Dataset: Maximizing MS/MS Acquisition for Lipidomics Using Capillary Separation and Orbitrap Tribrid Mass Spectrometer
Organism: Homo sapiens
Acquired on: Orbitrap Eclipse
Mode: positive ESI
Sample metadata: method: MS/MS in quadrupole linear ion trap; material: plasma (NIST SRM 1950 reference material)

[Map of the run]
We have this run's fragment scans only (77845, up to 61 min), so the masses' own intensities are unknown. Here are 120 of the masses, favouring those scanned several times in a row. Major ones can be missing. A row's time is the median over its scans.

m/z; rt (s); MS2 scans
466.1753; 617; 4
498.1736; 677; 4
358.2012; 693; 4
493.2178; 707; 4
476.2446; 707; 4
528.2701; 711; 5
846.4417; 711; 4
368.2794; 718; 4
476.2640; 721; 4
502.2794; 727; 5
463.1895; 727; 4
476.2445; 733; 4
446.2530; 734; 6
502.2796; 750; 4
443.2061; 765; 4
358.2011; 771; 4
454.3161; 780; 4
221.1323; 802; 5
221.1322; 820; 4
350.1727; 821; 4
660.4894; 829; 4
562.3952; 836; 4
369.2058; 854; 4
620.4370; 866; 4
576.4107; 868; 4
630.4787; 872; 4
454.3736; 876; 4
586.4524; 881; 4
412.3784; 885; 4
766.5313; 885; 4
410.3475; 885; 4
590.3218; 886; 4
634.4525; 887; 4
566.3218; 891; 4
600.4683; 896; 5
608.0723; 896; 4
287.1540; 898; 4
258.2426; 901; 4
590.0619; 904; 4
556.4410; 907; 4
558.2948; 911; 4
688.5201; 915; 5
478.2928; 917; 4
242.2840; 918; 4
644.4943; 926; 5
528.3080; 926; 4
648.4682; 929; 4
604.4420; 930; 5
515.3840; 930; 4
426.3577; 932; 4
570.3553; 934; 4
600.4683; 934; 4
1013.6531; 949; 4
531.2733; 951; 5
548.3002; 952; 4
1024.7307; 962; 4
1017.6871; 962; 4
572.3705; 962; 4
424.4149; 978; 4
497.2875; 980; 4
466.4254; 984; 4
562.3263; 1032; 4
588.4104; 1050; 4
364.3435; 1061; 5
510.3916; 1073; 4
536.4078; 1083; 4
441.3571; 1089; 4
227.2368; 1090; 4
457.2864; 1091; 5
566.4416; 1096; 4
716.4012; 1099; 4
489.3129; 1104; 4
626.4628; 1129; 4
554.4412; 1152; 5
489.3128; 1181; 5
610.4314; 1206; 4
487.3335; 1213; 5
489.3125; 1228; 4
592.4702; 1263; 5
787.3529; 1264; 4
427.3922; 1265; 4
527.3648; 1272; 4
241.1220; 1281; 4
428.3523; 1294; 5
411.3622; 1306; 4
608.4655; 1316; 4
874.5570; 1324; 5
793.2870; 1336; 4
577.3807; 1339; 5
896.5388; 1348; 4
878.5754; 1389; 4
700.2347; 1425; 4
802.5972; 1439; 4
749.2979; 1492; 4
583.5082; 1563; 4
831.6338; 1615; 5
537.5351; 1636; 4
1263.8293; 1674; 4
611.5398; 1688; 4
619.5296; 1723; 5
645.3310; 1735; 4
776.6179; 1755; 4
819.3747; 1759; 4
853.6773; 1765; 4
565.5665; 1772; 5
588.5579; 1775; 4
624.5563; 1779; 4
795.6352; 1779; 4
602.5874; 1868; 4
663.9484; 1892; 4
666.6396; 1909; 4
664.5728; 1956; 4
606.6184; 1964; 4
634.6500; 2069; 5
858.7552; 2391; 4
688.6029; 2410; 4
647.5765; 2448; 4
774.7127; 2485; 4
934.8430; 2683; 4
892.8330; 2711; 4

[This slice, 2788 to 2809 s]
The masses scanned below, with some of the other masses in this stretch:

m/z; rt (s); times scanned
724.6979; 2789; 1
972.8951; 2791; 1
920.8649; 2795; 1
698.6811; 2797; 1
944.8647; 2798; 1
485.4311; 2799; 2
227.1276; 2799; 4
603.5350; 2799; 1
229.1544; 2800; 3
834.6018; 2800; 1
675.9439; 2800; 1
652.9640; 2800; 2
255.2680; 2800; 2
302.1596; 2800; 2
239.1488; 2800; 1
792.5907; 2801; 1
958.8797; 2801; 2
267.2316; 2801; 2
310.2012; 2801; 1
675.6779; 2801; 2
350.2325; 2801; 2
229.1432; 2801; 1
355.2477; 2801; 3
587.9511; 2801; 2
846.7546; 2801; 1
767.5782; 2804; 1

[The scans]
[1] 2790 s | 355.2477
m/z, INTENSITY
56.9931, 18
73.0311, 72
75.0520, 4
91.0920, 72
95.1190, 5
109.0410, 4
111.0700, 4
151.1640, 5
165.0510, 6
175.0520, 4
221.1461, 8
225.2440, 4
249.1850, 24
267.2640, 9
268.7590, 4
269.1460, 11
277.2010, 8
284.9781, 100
Best ion formula, uncertain: C20H35O5+. This ion alone may not settle the call. Some main peaks are unassigned, so the spectrum may be mixed.

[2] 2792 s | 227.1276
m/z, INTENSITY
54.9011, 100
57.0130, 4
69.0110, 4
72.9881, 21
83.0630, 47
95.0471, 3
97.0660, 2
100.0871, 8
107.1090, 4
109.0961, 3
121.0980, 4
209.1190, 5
Composition C12H19O4+; not identified further. A better scan would help confirm this. Some main peaks are unassigned, so the spectrum may be mixed.

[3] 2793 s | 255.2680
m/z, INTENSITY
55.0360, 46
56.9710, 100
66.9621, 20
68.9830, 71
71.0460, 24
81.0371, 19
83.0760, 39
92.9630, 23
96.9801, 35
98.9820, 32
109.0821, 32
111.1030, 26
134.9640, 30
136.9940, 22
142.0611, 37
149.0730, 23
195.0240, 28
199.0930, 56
No annotation.

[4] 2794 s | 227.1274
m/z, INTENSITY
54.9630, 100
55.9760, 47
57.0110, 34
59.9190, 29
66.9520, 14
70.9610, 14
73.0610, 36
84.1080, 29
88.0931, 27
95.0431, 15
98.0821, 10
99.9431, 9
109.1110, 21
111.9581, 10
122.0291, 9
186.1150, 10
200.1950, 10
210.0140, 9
Best ion formula, uncertain: C12H19O4+. A better scan would help confirm this. Some main peaks are unassigned, so the spectrum may be mixed.

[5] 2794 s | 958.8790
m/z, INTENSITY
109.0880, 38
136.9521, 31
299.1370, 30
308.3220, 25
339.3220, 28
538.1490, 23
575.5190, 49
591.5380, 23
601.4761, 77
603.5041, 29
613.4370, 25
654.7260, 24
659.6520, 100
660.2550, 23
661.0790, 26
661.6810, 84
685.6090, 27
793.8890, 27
Composition C61H116NO6+; not identified further.

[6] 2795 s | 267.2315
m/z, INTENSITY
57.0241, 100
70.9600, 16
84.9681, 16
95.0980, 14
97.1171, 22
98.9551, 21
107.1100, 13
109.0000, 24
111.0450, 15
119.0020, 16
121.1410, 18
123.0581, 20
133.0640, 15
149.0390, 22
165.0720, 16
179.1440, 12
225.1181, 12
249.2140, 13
Unknown.

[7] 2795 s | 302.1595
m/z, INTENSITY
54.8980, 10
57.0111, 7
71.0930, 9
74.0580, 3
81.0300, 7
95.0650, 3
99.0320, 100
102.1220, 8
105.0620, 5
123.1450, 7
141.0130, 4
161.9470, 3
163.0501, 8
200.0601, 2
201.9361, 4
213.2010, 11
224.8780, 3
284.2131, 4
Composition C14H24NO6+; not identified further. A better scan would help confirm this. Confidence 0.97.

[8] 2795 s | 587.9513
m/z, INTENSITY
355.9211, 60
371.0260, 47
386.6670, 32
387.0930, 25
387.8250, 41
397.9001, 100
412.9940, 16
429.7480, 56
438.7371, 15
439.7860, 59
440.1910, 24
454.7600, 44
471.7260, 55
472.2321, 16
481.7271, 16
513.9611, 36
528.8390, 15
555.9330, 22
Reads as inorganic or metal-containing ion. Confidence 0.65.

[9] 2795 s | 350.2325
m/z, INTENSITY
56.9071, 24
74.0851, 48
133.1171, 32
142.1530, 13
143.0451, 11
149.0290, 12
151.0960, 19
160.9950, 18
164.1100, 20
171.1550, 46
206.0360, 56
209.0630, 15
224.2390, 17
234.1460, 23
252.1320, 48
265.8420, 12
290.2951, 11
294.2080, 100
Best ion formula, uncertain: C20H32NO4+. Some main peaks are unassigned, so the spectrum may be mixed.

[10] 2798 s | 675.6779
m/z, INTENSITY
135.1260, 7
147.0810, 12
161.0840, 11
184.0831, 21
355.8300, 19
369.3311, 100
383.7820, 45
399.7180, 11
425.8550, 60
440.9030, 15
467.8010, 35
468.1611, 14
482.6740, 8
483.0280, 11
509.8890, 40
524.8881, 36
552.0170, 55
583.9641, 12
Reads as inorganic or metal-containing ion. A better scan would help confirm this. Confidence 0.77.

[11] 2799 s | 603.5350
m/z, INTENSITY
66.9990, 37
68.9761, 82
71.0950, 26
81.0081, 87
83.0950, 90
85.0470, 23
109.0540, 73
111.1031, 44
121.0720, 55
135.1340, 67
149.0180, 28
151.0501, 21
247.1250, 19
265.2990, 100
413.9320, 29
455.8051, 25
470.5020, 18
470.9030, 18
Best ion formula, uncertain: C39H71O4+. A better scan would help confirm this.

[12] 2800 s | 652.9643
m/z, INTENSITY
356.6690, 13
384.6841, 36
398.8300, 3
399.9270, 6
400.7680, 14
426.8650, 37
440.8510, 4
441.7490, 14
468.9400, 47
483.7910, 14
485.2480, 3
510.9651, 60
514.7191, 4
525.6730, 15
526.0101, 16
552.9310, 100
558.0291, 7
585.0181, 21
Reads as inorganic or metal-containing ion. Confidence 0.65.

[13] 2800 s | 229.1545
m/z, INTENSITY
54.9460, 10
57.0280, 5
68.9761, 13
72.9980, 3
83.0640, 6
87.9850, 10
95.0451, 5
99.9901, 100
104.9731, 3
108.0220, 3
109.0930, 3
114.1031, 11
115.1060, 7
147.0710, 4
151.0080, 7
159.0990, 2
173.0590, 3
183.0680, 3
Best ion formula, uncertain: C11H21N2O3+.

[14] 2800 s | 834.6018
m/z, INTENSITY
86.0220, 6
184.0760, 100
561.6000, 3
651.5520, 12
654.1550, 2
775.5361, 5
Likely formula C48H84NO8P ([M+H]+, ion C48H85NO8P+). Confidence 1.00. Likely class: Glycerophospholipids.
Annotated peaks: 184.0760: C12H10NO+

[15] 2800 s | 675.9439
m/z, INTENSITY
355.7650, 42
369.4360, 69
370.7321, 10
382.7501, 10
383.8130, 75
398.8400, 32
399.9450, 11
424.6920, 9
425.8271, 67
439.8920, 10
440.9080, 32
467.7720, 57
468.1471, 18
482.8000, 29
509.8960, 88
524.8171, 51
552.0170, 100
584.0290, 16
Reads as inorganic or metal-containing ion. Confidence 0.65.

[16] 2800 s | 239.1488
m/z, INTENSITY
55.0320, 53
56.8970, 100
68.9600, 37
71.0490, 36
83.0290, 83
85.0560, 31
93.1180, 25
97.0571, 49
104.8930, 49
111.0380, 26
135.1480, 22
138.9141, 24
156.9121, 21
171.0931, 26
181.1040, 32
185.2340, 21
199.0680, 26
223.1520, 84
Not annotated.

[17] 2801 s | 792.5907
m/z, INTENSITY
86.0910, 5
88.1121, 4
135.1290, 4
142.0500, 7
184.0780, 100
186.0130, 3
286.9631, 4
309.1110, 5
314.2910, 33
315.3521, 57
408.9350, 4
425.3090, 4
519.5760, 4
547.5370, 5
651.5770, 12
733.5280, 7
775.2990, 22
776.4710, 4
Best ion formula, uncertain: C46H83NO7P+. Some main peaks are unassigned, so the spectrum may be mixed.

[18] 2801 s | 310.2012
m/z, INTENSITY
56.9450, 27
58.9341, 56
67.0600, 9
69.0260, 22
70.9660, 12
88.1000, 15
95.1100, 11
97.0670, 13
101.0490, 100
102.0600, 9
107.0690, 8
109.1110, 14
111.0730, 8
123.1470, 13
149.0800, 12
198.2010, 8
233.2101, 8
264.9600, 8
Best ion formula, uncertain: C17H28NO4+. Some main peaks are unassigned, so the spectrum may be mixed.

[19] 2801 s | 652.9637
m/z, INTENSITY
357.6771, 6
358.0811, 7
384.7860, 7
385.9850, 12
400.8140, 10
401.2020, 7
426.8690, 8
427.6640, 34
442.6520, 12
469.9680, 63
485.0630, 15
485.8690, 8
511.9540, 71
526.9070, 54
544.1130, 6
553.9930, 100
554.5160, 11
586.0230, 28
Reads as inorganic or metal-containing ion. Confidence 0.65.

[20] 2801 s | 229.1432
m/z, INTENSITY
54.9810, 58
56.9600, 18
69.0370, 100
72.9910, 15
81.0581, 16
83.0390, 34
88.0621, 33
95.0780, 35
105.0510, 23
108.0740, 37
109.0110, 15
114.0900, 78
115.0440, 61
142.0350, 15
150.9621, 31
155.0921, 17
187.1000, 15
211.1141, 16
No annotation.

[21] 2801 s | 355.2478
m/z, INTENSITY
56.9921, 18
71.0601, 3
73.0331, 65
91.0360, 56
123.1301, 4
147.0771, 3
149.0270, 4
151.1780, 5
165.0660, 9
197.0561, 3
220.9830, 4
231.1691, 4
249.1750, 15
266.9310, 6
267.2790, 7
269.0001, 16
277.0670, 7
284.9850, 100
Best ion formula, uncertain: C20H35O5+. This ion alone may not settle the call. Some main peaks are unassigned, so the spectrum may be mixed.

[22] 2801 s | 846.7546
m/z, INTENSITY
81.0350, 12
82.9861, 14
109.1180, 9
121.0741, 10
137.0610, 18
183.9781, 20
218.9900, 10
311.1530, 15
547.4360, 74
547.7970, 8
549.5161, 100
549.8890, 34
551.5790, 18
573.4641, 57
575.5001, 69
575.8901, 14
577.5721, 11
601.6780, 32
Composition C53H100NO6+; not identified further.

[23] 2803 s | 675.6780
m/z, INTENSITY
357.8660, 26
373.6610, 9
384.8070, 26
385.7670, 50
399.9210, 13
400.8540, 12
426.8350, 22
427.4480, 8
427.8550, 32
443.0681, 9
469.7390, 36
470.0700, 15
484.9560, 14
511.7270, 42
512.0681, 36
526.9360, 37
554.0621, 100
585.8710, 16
Reads as inorganic or metal-containing ion. Confidence 0.65.

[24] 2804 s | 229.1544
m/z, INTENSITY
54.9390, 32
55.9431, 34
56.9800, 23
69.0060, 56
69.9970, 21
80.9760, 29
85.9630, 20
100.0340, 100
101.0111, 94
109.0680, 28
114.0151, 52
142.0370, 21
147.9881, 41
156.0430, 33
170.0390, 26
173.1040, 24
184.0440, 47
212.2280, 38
Best ion formula, uncertain: C11H21N2O3+. A better scan would help confirm this. Some main peaks are unassigned, so the spectrum may be mixed.

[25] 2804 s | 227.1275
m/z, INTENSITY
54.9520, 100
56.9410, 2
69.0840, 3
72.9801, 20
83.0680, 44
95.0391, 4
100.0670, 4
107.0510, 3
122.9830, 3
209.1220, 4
Composition C12H19O4+; not identified further. A better scan would help confirm this. Some main peaks are unassigned, so the spectrum may be mixed.

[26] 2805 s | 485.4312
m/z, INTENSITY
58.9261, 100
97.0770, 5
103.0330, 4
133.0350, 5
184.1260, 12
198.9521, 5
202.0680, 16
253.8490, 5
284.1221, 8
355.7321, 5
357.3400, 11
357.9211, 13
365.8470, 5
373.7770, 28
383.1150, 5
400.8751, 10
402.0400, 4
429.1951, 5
Best ion formula, uncertain: C28H57N2O4+. This ion alone may not settle the call. Some main peaks are unassigned, so the spectrum may be mixed.

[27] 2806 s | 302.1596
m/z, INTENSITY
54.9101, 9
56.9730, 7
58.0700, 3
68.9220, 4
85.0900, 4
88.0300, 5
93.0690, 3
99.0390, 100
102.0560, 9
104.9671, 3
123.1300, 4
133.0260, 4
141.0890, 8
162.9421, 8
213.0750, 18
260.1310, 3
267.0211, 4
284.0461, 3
Composition C14H24NO6+; not identified further. A better scan would help confirm this. Some main peaks are unassigned, so the spectrum may be mixed.

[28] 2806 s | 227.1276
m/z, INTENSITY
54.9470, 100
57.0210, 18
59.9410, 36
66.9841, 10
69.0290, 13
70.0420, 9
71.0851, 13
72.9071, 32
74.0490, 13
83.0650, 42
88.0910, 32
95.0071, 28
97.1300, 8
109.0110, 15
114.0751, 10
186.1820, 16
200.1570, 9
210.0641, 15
Composition C12H19O4+; not identified further. A better scan would help confirm this. Some main peaks are unassigned, so the spectrum may be mixed.

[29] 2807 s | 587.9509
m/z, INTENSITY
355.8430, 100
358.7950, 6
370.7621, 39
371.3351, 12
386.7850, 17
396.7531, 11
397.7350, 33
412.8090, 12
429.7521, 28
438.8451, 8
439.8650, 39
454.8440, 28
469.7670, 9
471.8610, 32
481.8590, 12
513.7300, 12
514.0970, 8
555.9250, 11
Reads as inorganic or metal-containing ion. Confidence 0.65.

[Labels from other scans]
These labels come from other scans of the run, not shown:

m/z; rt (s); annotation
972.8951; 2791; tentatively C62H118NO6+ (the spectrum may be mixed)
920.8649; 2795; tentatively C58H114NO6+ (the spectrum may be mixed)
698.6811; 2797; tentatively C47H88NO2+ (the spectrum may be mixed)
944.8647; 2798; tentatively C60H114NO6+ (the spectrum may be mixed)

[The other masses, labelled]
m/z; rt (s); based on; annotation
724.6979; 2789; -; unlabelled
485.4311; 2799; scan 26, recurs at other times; tentatively C28H57N2O4+ (the spectrum may be mixed) (perhaps background, or a peak's tail)
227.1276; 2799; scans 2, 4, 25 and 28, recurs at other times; probably C12H19O4+ (the spectrum may be mixed) (perhaps background, or a peak's tail)
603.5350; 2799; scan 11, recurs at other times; tentatively C39H71O4+ (perhaps background, or a peak's tail)
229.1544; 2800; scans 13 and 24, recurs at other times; tentatively C11H21N2O3+ (perhaps background, or a peak's tail)
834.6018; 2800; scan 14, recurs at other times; probably C48H84NO8P [M+H]+ (perhaps background, or a peak's tail)
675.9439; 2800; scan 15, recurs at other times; probably an inorganic or metal-containing ion (perhaps background, or a peak's tail)
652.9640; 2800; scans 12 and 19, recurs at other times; probably an inorganic or metal-containing ion (perhaps background, or a peak's tail)
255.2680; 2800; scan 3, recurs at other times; unlabelled (perhaps background, or a peak's tail)
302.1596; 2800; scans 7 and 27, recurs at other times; probably C14H24NO6+ (perhaps background, or a peak's tail)
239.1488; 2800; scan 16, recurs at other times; unlabelled (perhaps background, or a peak's tail)
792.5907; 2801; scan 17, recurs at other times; tentatively C46H83NO7P+ (the spectrum may be mixed) (perhaps background, or a peak's tail)
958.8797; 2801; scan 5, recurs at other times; probably C61H116NO6+ (perhaps background, or a peak's tail)
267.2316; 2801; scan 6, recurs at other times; unlabelled (perhaps background, or a peak's tail)
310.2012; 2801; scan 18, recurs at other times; tentatively C17H28NO4+ (the spectrum may be mixed) (perhaps background, or a peak's tail)
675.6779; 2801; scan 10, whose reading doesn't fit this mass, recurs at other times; unlabelled (perhaps background, or a peak's tail)
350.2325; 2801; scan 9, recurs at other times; tentatively C20H32NO4+ (the spectrum may be mixed) (perhaps background, or a peak's tail)
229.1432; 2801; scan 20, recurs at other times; unlabelled (perhaps background, or a peak's tail)
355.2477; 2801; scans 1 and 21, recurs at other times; tentatively C20H35O5+ (the spectrum may be mixed) (perhaps background, or a peak's tail)
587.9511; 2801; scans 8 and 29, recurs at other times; probably an inorganic or metal-containing ion (perhaps background, or a peak's tail)
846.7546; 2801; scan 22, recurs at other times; probably C53H100NO6+ (perhaps background, or a peak's tail)
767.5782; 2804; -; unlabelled